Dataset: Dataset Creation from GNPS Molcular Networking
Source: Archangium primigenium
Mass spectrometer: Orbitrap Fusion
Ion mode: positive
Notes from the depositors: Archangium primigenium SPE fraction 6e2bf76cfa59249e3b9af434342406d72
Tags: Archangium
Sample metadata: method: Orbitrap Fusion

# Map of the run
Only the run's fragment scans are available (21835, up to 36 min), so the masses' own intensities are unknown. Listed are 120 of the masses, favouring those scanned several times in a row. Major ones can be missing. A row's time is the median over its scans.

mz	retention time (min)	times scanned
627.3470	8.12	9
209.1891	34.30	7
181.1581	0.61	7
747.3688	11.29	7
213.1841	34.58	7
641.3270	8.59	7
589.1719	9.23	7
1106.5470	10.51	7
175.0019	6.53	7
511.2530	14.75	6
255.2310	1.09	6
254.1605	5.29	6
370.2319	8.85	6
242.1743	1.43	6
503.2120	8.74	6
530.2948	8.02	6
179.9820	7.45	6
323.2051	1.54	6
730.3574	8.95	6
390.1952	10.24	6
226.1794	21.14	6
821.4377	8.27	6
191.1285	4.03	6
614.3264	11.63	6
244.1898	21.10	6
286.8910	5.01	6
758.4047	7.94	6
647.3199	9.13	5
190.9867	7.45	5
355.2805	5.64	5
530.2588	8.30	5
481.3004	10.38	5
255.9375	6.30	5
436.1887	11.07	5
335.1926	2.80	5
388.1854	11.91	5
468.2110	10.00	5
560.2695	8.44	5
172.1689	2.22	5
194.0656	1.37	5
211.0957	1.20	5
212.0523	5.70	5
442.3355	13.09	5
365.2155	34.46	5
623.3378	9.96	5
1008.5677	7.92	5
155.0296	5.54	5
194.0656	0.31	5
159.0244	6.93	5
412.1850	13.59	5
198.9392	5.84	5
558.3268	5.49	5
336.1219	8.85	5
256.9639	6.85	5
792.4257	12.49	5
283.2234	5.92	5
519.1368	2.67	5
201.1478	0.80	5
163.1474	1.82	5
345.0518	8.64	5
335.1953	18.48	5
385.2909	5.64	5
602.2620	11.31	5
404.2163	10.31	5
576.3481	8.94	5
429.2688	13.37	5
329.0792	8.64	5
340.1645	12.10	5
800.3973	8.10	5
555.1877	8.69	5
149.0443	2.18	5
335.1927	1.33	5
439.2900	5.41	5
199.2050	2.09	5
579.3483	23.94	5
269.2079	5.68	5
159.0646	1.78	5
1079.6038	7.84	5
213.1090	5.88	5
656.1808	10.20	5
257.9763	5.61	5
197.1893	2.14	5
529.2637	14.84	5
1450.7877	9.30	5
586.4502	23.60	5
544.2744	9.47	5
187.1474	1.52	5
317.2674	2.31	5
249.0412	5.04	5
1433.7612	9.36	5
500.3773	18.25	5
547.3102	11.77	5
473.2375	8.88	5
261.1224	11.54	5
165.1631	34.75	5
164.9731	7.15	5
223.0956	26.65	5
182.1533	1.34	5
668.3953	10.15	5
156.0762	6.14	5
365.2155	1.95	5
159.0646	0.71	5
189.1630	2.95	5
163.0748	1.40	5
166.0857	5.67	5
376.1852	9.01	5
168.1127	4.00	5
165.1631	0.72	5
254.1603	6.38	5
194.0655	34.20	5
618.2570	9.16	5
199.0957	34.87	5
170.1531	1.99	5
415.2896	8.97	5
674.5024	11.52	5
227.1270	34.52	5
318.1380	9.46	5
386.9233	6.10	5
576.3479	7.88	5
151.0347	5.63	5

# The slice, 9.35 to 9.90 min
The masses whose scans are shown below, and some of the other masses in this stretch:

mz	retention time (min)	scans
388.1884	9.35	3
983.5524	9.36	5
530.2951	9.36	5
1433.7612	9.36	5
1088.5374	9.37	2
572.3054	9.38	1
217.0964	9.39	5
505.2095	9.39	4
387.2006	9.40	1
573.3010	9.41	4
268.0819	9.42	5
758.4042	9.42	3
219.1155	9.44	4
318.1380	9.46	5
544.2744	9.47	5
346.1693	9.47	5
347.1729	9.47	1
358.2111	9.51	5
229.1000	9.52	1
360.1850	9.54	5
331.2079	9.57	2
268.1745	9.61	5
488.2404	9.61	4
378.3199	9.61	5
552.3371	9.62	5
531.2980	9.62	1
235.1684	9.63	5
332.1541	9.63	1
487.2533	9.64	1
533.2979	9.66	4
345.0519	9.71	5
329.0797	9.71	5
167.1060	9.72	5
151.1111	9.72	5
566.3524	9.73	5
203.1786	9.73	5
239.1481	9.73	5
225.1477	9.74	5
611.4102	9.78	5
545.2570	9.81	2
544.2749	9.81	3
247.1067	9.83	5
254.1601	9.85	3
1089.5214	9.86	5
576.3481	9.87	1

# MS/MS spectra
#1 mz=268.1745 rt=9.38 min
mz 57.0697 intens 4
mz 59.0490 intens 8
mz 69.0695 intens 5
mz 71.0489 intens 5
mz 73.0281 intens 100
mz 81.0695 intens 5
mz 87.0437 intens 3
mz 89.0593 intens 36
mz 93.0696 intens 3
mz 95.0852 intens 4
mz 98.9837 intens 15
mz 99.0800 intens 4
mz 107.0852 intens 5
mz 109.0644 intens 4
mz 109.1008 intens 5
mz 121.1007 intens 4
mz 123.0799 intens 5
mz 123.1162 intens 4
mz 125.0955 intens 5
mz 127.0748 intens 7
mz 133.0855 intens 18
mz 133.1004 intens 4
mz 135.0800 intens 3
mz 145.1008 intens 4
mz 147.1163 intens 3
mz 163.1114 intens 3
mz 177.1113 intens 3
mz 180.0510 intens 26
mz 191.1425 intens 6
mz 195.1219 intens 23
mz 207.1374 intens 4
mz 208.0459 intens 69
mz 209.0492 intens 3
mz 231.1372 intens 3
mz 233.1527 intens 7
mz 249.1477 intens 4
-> C11H26NO6+; most likely C11H22O6 as [M+NH4]+. No structure assigned.
Annotated peaks:
  m/z 59.0490 C3H7O+
  m/z 69.0695 C5H9+
  m/z 71.0489 C4H7O+
  m/z 73.0281 C3H5O2+
  m/z 81.0695 C6H9+
  m/z 89.0593 C4H9O2+
  m/z 107.0852 C8H11+
  m/z 109.1008 C8H13+
  m/z 123.0799 C8H11O+
  m/z 125.0955 C8H13O+
  m/z 127.0748 C7H11O2+
  m/z 133.0855 C6H13O3+
  m/z 133.1004 C10H13+
  m/z 195.1219 C8H19O5+ (loss of C3H7NO)

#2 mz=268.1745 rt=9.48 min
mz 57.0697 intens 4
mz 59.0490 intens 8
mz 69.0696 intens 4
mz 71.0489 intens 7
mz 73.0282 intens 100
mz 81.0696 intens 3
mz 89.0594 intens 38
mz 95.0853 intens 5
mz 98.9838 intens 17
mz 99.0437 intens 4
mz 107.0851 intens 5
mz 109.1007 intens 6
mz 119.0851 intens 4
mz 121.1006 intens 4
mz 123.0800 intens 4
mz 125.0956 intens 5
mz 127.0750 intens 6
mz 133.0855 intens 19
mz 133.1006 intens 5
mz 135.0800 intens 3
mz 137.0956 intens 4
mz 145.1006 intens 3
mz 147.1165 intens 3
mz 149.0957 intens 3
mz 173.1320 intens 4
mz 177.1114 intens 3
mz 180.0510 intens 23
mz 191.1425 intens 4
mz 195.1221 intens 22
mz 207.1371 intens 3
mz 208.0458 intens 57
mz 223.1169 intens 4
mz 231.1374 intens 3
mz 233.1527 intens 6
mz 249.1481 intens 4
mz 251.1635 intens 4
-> C11H26NO6+; most likely C11H22O6 as [M+NH4]+. No structure assigned.
Annotated peaks:
  m/z 57.0697 C4H9+
  m/z 59.0490 C3H7O+
  m/z 69.0696 C5H9+
  m/z 71.0489 C4H7O+
  m/z 73.0282 C3H5O2+
  m/z 89.0594 C4H9O2+
  m/z 95.0853 C7H11+
  m/z 99.0437 C5H7O2+
  m/z 107.0851 C8H11+
  m/z 109.1007 C8H13+
  m/z 121.1006 C9H13+
  m/z 123.0800 C8H11O+
  m/z 125.0956 C8H13O+
  m/z 127.0750 C7H11O2+
  m/z 133.0855 C6H13O3+
  m/z 133.1006 C10H13+
  m/z 195.1221 C8H19O5+ (loss of C3H7NO)
  m/z 223.1169 C9H19O6+ (loss of C2H7N)

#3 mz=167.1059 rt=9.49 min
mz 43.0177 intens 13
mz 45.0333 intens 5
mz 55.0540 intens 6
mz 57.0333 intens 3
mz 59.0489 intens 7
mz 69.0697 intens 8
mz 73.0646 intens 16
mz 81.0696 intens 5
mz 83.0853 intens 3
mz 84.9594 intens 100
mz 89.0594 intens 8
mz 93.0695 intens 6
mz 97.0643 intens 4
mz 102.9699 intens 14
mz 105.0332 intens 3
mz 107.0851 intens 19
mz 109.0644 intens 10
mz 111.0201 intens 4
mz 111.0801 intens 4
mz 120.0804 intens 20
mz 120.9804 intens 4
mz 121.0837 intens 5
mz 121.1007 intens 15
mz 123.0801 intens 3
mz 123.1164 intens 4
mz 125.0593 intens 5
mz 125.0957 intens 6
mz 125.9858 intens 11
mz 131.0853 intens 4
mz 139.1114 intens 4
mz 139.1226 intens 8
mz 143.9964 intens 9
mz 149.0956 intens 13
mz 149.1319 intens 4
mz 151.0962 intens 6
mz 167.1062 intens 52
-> Mass differences fit H2O to 149.0956, CH2O2 to 121.1007, C2H4O2 to 107.0851. Low-mass fragments fit 149.0956 C10H13O+, 125.0957 C8H13O+, 121.1007 C9H13+, 120.0804 C8H10N+, 109.0644 C7H9O+, 107.0851 C8H11+, 93.0695 C7H9+, 89.0594 C4H9O2+, 73.0646 C4H9O+, 69.0697 C5H9+, 59.0489 C3H7O+, 55.0540 C4H7+, 43.0177 C2H3O+. Often a marker: 120.0804 (phenylalanine immonium); isomers are possible.

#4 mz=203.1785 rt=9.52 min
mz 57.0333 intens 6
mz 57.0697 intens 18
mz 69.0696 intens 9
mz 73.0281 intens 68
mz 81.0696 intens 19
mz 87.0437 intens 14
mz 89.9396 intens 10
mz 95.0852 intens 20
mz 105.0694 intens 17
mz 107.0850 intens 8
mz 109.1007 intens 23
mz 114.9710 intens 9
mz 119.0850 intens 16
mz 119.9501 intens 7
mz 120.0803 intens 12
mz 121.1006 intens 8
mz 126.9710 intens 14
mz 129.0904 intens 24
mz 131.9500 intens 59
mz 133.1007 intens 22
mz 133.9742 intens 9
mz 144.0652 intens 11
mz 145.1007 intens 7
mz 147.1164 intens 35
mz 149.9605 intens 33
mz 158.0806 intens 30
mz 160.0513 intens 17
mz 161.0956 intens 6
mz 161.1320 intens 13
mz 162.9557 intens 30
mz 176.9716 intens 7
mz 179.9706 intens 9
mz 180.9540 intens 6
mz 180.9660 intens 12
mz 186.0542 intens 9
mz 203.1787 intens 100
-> Mass differences fit C3H6 to 161.1320, C4H8 to 147.1164. Low-mass fragments fit 161.1320 C12H17+, 147.1164 C11H15+, 145.1007 C11H13+, 133.1007 C10H13+, 121.1006 C9H13+, 119.0850 C9H11+, 109.1007 C8H13+, 107.0850 C8H11+, 105.0694 C8H9+, 95.0852 C7H11+, 81.0696 C6H9+, 69.0696 C5H9+, 57.0697 C4H9+.

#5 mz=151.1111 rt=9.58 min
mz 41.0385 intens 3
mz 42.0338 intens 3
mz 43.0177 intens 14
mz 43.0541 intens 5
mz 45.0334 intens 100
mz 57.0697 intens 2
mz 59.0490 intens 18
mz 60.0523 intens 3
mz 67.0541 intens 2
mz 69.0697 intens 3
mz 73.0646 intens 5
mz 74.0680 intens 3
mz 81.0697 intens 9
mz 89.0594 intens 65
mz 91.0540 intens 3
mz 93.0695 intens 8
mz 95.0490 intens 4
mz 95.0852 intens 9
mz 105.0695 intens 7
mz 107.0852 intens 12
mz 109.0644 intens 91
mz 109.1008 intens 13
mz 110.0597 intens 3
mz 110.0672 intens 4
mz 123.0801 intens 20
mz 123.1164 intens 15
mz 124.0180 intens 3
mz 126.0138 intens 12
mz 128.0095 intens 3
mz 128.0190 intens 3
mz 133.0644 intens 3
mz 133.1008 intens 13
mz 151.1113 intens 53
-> Composition C10H15O+; not identified further. Possibly formed in the source.
Annotated peaks:
  m/z 43.0177 C2H3O+
  m/z 43.0541 C3H7+
  m/z 45.0334 C2H5O+
  m/z 59.0490 C3H7O+ (loss of C7H8)
  m/z 73.0646 C4H9O+ (loss of C6H6)
  m/z 81.0697 C6H9+ (loss of C4H6O)
  m/z 93.0695 C7H9+ (loss of C3H6O)
  m/z 95.0490 C6H7O+ (loss of C4H8)
  m/z 95.0852 C7H11+ (loss of C3H4O)
  m/z 105.0695 C8H9+ (loss of C2H6O)
  m/z 107.0852 C8H11+ (loss of C2H4O)
  m/z 109.0644 C7H9O+ (loss of C3H6)
  m/z 109.1008 C8H13+ (loss of C2H2O)
  m/z 123.0801 C8H11O+ (loss of C2H4)
  m/z 123.1164 C9H15+ (loss of CO)
  m/z 133.1008 C10H13+ (loss of H2O)
  m/z 151.1113 C10H15O+ precursor

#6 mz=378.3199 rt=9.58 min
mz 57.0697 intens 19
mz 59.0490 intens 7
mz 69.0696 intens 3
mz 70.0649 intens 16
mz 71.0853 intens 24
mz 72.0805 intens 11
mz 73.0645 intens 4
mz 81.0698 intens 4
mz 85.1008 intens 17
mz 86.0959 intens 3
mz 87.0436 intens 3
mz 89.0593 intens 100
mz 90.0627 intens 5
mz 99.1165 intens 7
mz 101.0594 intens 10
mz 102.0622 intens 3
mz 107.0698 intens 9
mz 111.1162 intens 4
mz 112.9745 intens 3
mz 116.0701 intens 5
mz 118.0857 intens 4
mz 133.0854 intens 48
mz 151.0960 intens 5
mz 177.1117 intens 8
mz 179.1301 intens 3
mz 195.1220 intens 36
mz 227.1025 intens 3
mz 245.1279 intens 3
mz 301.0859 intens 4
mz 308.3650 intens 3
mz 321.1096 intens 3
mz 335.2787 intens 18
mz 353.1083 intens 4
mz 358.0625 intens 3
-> Composition C20H44NO5+; not identified further. Class: Organooxygen compounds.
Annotated peaks:
  m/z 57.0697 C4H9+
  m/z 59.0490 C3H7O+
  m/z 71.0853 C5H11+
  m/z 85.1008 C6H13+
  m/z 99.1165 C7H15+
  m/z 101.0594 C5H9O2+
  m/z 107.0698 C4H11O3+
  m/z 151.0960 C6H15O4+
  m/z 195.1220 C8H19O5+
  m/z 335.2787 C18H39O5+ (loss of C2H5N)

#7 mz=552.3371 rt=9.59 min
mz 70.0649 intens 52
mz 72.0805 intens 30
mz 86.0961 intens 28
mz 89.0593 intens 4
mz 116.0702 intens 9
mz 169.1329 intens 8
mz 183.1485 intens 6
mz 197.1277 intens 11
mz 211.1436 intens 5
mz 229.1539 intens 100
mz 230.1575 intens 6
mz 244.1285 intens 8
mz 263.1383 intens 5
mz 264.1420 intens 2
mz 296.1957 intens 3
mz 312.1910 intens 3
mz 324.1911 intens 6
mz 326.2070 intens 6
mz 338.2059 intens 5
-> C27H46N5O7+; most likely C27H45N5O7 as [M+H]+. No structure assigned.
Annotated peaks:
  m/z 70.0649 C4H8N+
  m/z 72.0805 C4H10N+
  m/z 86.0961 C5H12N+
  m/z 116.0702 C5H10NO2+
  m/z 169.1329 C9H17N2O+
  m/z 183.1485 C10H19N2O+
  m/z 197.1277 C10H17N2O2+
  m/z 211.1436 C11H19N2O2+
  m/z 229.1539 C11H21N2O3+
  m/z 244.1285 C10H18N3O4+
  m/z 263.1383 C14H19N2O3+
  m/z 324.1911 C16H26N3O4+
  m/z 326.2070 C16H28N3O4+
  m/z 338.2059 C17H28N3O4+

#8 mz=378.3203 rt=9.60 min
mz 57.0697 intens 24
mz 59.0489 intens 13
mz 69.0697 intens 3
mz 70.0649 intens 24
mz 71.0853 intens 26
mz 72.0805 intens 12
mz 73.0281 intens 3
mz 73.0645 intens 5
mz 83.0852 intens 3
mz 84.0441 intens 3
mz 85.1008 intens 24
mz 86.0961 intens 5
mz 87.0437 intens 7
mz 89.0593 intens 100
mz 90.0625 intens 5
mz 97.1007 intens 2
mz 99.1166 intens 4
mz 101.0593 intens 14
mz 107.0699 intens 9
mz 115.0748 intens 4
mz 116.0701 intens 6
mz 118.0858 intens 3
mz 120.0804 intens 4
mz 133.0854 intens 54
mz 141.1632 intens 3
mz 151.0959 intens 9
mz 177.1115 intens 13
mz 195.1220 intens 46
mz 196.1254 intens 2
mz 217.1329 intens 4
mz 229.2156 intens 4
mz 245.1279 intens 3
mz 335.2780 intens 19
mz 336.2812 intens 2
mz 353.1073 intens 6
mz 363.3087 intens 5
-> Composition C20H44NO5+; not identified further. Class: Organooxygen compounds.
Annotated peaks:
  m/z 57.0697 C4H9+
  m/z 59.0489 C3H7O+
  m/z 71.0853 C5H11+
  m/z 73.0645 C4H9O+
  m/z 85.1008 C6H13+
  m/z 87.0437 C4H7O2+
  m/z 99.1166 C7H15+
  m/z 101.0593 C5H9O2+
  m/z 107.0699 C4H11O3+
  m/z 151.0959 C6H15O4+
  m/z 195.1220 C8H19O5+
  m/z 229.2156 C14H29O2+
  m/z 335.2780 C18H39O5+ (loss of C2H5N)

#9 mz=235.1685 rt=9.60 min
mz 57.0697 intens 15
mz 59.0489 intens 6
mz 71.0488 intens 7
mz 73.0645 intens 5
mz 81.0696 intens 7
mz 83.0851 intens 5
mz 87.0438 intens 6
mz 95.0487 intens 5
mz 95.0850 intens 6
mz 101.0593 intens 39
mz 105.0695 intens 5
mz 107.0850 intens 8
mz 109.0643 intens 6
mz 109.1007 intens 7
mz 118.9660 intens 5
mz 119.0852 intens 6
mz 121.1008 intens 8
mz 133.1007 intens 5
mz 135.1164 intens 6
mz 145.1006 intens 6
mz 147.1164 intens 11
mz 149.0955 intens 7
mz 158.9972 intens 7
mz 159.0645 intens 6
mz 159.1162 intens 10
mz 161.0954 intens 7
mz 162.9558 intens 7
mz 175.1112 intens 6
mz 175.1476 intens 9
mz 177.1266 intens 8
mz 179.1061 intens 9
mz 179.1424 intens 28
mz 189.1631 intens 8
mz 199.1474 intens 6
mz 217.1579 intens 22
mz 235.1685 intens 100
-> Composition C15H23O2+; not identified further.
Annotated peaks:
  m/z 57.0697 C4H9+
  m/z 59.0489 C3H7O+
  m/z 71.0488 C4H7O+
  m/z 73.0645 C4H9O+
  m/z 81.0696 C6H9+
  m/z 83.0851 C6H11+
  m/z 87.0438 C4H7O2+
  m/z 95.0487 C6H7O+
  m/z 95.0850 C7H11+
  m/z 101.0593 C5H9O2+
  m/z 105.0695 C8H9+
  m/z 107.0850 C8H11+
  m/z 109.0643 C7H9O+
  m/z 109.1007 C8H13+
  m/z 119.0852 C9H11+
  m/z 121.1008 C9H13+
  m/z 133.1007 C10H13+
  m/z 135.1164 C10H15+
  m/z 145.1006 C11H13+ (loss of C4H10O2)
  m/z 147.1164 C11H15+ (loss of C4H8O2)
  m/z 149.0955 C10H13O+ (loss of C5H10O)
  m/z 159.1162 C12H15+ (loss of C3H8O2)
  m/z 161.0954 C11H13O+ (loss of C4H10O)
  m/z 175.1112 C12H15O+ (loss of C3H8O)
  m/z 175.1476 C13H19+ (loss of C2H4O2)
  m/z 177.1266 C12H17O+ (loss of C3H6O)
  m/z 179.1061 C11H15O2+ (loss of C4H8)
  m/z 179.1424 C12H19O+ (loss of C3H4O)
  m/z 189.1631 C14H21+ (loss of CH2O2)
  m/z 199.1474 C15H19+ (loss of 2 H2O)
  m/z 217.1579 C15H21O+ (loss of H2O)
  m/z 235.1685 C15H23O2+ precursor

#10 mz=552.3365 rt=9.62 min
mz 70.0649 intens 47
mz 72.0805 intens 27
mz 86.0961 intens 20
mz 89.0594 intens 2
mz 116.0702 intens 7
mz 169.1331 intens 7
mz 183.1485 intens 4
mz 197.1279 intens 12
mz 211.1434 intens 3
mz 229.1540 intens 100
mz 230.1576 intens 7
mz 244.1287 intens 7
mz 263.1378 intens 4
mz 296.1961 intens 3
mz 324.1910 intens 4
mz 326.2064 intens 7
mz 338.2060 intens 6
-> C27H46N5O7+; most likely C27H45N5O7 as [M+H]+. No structure assigned.
Annotated peaks:
  m/z 70.0649 C4H8N+
  m/z 72.0805 C4H10N+
  m/z 86.0961 C5H12N+
  m/z 116.0702 C5H10NO2+
  m/z 169.1331 C9H17N2O+
  m/z 183.1485 C10H19N2O+
  m/z 197.1279 C10H17N2O2+
  m/z 229.1540 C11H21N2O3+
  m/z 244.1287 C10H18N3O4+
  m/z 324.1910 C16H26N3O4+
  m/z 326.2064 C16H28N3O4+
  m/z 338.2060 C17H28N3O4+

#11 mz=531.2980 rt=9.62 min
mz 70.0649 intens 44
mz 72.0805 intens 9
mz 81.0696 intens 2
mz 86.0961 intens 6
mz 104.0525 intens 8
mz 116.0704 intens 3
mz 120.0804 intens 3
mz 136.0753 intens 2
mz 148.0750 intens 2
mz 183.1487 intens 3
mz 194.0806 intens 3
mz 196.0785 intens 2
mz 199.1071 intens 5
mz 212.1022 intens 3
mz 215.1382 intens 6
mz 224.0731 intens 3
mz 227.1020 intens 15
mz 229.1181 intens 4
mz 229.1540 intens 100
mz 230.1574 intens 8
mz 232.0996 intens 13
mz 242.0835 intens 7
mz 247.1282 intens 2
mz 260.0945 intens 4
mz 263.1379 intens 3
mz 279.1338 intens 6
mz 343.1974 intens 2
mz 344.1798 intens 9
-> Candidate ion formulas, none certain: C28H43N4O4S+ 0.21. Low-mass fragments fit 86.0961 C5H12N+, 72.0805 C4H10N+, 70.0649 C4H8N+. Often a marker: 70.0649 (proline immonium); isomers are possible.

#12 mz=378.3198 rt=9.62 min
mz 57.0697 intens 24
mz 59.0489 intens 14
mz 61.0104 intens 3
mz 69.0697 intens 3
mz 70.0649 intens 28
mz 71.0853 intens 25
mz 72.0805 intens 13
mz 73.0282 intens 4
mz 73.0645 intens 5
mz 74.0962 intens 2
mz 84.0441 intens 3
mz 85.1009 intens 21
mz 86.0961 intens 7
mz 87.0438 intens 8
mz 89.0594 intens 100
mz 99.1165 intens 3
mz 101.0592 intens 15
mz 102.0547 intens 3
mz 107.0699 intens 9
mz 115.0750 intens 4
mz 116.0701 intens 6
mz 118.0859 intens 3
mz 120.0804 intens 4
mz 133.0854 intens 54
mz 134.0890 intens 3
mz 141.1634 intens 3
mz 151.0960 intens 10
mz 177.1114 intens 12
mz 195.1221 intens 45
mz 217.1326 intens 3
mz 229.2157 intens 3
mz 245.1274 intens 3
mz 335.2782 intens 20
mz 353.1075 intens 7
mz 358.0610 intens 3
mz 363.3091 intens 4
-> Composition C20H44NO5+; not identified further. Class: Organooxygen compounds.
Annotated peaks:
  m/z 57.0697 C4H9+
  m/z 59.0489 C3H7O+
  m/z 71.0853 C5H11+
  m/z 73.0282 C3H5O2+
  m/z 73.0645 C4H9O+
  m/z 85.1009 C6H13+
  m/z 87.0438 C4H7O2+
  m/z 101.0592 C5H9O2+
  m/z 107.0699 C4H11O3+
  m/z 115.0750 C6H11O2+
  m/z 151.0960 C6H15O4+
  m/z 195.1221 C8H19O5+
  m/z 335.2782 C18H39O5+ (loss of C2H5N)

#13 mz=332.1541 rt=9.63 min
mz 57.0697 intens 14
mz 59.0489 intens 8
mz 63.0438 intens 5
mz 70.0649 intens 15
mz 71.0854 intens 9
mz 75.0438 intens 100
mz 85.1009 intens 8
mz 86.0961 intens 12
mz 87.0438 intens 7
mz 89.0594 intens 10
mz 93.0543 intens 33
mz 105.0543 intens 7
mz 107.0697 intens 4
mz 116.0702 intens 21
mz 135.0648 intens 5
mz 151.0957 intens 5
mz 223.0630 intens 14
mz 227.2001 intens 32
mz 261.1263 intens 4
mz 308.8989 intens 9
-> Low-mass fragments fit 151.0957 C6H15O4+, 116.0702 C5H10NO2+, 105.0543 C4H9O3+, 93.0543 C3H9O3+, 89.0594 C4H9O2+, 87.0438 C4H7O2+, 86.0961 C5H12N+, 85.1009 C6H13+, 75.0438 C3H7O2+, 71.0854 C5H11+, 70.0649 C4H8N+, 63.0438 C2H7O2+, 59.0489 C3H7O+, 57.0697 C4H9+. Often a marker: 70.0649 (proline immonium); isomers are possible.

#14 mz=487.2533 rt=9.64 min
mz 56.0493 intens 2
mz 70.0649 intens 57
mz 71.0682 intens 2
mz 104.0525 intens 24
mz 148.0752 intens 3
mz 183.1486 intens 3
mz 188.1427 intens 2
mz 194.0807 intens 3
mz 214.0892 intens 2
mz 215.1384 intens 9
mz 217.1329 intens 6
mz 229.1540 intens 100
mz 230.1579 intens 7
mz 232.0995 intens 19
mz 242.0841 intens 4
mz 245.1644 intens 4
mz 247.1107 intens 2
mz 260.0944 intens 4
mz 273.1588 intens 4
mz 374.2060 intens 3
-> C25H35N4O6+; most likely C25H34N4O6 as [M+H]+. No structure assigned.
Annotated peaks:
  m/z 70.0649 C4H8N+
  m/z 215.1384 C10H19N2O3+
  m/z 217.1329 C13H17N2O+
  m/z 229.1540 C11H21N2O3+
  m/z 232.0995 C16H12N2+•
Candidates for C25H34N4O6 [M+H]+, with the chance of each:
  CCC(C)C(NC(=O)C1CCCN1C(=O)C(Cc1ccccc1)NC(=O)C1CCC(=O)N1)C(=O)O (in silico) 0.07
  CC(C)CC(NC(=O)C1CCCN1C(=O)C(Cc1ccccc1)NC(=O)C1CCC(=O)N1)C(=O)O (in silico) 0.06
  not listed 0.87

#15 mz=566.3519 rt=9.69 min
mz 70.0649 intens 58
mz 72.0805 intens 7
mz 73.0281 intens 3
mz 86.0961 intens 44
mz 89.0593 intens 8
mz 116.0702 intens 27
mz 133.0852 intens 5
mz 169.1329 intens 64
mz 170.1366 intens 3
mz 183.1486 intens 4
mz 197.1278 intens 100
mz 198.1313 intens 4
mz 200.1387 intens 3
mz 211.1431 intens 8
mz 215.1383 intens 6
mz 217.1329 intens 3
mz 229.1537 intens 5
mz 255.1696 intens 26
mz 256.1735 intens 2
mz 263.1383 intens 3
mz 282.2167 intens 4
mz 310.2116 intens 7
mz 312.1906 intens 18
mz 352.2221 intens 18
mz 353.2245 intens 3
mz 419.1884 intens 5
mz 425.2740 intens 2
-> C28H48N5O7+; most likely C28H47N5O7 as [M+H]+. No structure assigned.
Annotated peaks:
  m/z 70.0649 C4H8N+
  m/z 72.0805 C4H10N+
  m/z 86.0961 C5H12N+
  m/z 116.0702 C5H10NO2+
  m/z 169.1329 C9H17N2O+
  m/z 197.1278 C10H17N2O2+
  m/z 211.1431 C11H19N2O2+
  m/z 215.1383 C10H19N2O3+
  m/z 229.1537 C11H21N2O3+
  m/z 255.1696 C13H23N2O3+
  m/z 310.2116 C16H28N3O3+
  m/z 312.1906 C15H26N3O4+
  m/z 352.2221 C18H30N3O4+

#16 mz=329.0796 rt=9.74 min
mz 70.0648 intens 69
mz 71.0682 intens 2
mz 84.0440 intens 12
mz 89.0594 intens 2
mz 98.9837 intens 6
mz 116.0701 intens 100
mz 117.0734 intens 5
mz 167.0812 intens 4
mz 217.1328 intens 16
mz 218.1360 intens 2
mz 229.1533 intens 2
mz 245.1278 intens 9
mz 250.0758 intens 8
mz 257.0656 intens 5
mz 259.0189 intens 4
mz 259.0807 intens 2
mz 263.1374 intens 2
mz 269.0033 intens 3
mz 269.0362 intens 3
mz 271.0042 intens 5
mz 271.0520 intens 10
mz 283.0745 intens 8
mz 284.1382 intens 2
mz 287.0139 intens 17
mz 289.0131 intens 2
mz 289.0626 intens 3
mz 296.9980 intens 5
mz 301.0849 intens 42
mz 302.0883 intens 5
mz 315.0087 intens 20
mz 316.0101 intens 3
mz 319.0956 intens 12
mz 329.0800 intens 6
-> Candidate ion formulas, none certain: C15H19Cl2N2O2+ 0.28. Mass differences fit CO to 301.0849. Low-mass fragments fit 116.0701 C5H10NO2+, 84.0440 C4H6NO+, 70.0648 C4H8N+. Often a marker: 70.0648 (proline immonium); isomers are possible.

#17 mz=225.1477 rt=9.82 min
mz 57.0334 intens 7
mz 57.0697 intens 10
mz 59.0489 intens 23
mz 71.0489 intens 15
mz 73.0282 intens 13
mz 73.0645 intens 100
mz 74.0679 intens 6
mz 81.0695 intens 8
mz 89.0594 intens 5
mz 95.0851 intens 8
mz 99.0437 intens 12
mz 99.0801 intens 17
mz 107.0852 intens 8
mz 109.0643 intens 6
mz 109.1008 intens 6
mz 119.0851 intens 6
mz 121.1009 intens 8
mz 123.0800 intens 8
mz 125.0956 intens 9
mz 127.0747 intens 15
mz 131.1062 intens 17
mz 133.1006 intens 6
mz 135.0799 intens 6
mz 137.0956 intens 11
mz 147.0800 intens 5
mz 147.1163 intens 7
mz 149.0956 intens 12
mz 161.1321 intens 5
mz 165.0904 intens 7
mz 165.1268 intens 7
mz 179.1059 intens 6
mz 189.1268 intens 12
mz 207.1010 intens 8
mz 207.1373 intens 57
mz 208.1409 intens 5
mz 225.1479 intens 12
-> Composition C13H21O3+; not identified further.
Annotated peaks:
  m/z 57.0334 C3H5O+
  m/z 57.0697 C4H9+
  m/z 59.0489 C3H7O+
  m/z 71.0489 C4H7O+
  m/z 73.0282 C3H5O2+
  m/z 73.0645 C4H9O+
  m/z 81.0695 C6H9+
  m/z 95.0851 C7H11+
  m/z 99.0437 C5H7O2+
  m/z 99.0801 C6H11O+
  m/z 107.0852 C8H11+
  m/z 109.0643 C7H9O+
  m/z 109.1008 C8H13+
  m/z 119.0851 C9H11+
  m/z 121.1009 C9H13+
  m/z 123.0800 C8H11O+
  m/z 125.0956 C8H13O+
  m/z 127.0747 C7H11O2+ (loss of C6H10O)
  m/z 131.1062 C7H15O2+ (loss of C6H6O)
  m/z 133.1006 C10H13+ (loss of C3H8O3)
  m/z 135.0799 C9H11O+ (loss of C4H10O2)
  m/z 137.0956 C9H13O+ (loss of C4H8O2)
  m/z 147.0800 C10H11O+
  m/z 147.1163 C11H15+ (loss of C2H6O3)
  m/z 149.0956 C10H13O+ (loss of C3H8O2)
  m/z 161.1321 C12H17+ (loss of CH2O2 + H2O)
  m/z 165.0904 C10H13O2+ (loss of C3H8O)
  m/z 165.1268 C11H17O+ (loss of C2H4O2)
  m/z 179.1059 C11H15O2+ (loss of C2H6O)
  m/z 189.1268 C13H17O+ (loss of 2 H2O)
  m/z 207.1373 C13H19O2+ (loss of H2O)
  m/z 225.1479 C13H21O3+ precursor

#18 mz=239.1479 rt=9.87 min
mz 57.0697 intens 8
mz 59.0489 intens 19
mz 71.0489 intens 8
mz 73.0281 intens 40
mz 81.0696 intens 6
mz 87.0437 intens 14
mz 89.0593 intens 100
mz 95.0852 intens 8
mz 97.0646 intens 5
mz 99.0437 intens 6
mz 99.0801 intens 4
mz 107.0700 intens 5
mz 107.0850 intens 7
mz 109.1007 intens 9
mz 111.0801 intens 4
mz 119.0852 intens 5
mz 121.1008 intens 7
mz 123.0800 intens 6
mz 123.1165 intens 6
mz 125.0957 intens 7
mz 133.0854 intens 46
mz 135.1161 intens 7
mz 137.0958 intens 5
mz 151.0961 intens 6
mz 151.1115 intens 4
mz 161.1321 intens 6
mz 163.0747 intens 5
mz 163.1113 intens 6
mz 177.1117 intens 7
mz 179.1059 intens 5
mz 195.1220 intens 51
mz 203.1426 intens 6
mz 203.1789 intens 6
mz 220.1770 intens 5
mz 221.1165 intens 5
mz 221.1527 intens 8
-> Composition C10H23O6+; not identified further. Class: Organooxygen compounds. Possibly formed in the source.
Annotated peaks:
  m/z 57.0697 C4H9+
  m/z 59.0489 C3H7O+
  m/z 71.0489 C4H7O+
  m/z 73.0281 C3H5O2+
  m/z 81.0696 C6H9+
  m/z 87.0437 C4H7O2+
  m/z 89.0593 C4H9O2+
  m/z 95.0852 C7H11+
  m/z 97.0646 C6H9O+
  m/z 99.0437 C5H7O2+
  m/z 99.0801 C6H11O+
  m/z 107.0700 C4H11O3+
  m/z 107.0850 C8H11+
  m/z 109.1007 C8H13+
  m/z 111.0801 C7H11O+
  m/z 119.0852 C9H11+
  m/z 121.1008 C9H13+
  m/z 123.0800 C8H11O+
  m/z 123.1165 C9H15+
  m/z 125.0957 C8H13O+
  m/z 133.0854 C6H13O3+
  m/z 137.0958 C9H13O+
  m/z 151.0961 C6H15O4+ (loss of C4H8O2)
  m/z 177.1117 C8H17O4+ (loss of C2H6O2)
  m/z 195.1220 C8H19O5+ (loss of C2H4O)

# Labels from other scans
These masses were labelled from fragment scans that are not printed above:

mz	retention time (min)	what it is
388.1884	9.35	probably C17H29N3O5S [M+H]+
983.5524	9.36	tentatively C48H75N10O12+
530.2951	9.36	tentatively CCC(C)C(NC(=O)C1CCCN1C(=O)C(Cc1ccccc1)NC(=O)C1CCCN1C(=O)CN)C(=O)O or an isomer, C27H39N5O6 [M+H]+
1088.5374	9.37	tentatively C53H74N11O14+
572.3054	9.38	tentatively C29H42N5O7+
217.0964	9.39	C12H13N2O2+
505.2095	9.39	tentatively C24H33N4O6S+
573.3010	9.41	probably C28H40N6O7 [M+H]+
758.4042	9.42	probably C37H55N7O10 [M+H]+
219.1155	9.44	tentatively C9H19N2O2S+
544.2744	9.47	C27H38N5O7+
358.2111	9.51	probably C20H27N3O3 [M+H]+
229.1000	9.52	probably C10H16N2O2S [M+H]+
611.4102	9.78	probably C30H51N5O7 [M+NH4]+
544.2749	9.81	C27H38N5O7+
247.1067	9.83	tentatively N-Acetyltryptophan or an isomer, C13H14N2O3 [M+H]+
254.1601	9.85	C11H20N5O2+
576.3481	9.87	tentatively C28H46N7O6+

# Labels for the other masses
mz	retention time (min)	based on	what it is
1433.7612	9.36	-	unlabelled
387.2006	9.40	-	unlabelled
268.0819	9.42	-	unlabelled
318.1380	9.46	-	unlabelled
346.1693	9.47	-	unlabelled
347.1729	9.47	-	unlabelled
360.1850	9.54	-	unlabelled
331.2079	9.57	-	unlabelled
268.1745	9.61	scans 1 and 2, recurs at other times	probably C11H22O6 [M+NH4]+ (perhaps background, or a peak's tail)
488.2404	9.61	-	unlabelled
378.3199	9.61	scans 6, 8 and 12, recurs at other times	C20H44NO5+ (perhaps background, or a peak's tail)
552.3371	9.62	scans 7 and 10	probably C27H45N5O7 [M+H]+
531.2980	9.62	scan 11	unlabelled
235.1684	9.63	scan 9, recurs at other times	C15H23O2+ (perhaps background, or a peak's tail)
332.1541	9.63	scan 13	unlabelled
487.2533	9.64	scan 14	probably C25H34N4O6 [M+H]+
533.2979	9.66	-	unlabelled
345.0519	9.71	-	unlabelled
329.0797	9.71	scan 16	unlabelled
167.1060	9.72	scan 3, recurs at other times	unlabelled (perhaps background, or a peak's tail)
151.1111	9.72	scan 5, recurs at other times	C10H15O+ (perhaps background, or a peak's tail)
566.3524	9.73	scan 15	probably C28H47N5O7 [M+H]+
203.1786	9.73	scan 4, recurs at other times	unlabelled (perhaps background, or a peak's tail)
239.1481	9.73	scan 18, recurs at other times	C10H23O6+ (perhaps background, or a peak's tail)
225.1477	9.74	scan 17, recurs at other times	C13H21O3+ (perhaps background, or a peak's tail)
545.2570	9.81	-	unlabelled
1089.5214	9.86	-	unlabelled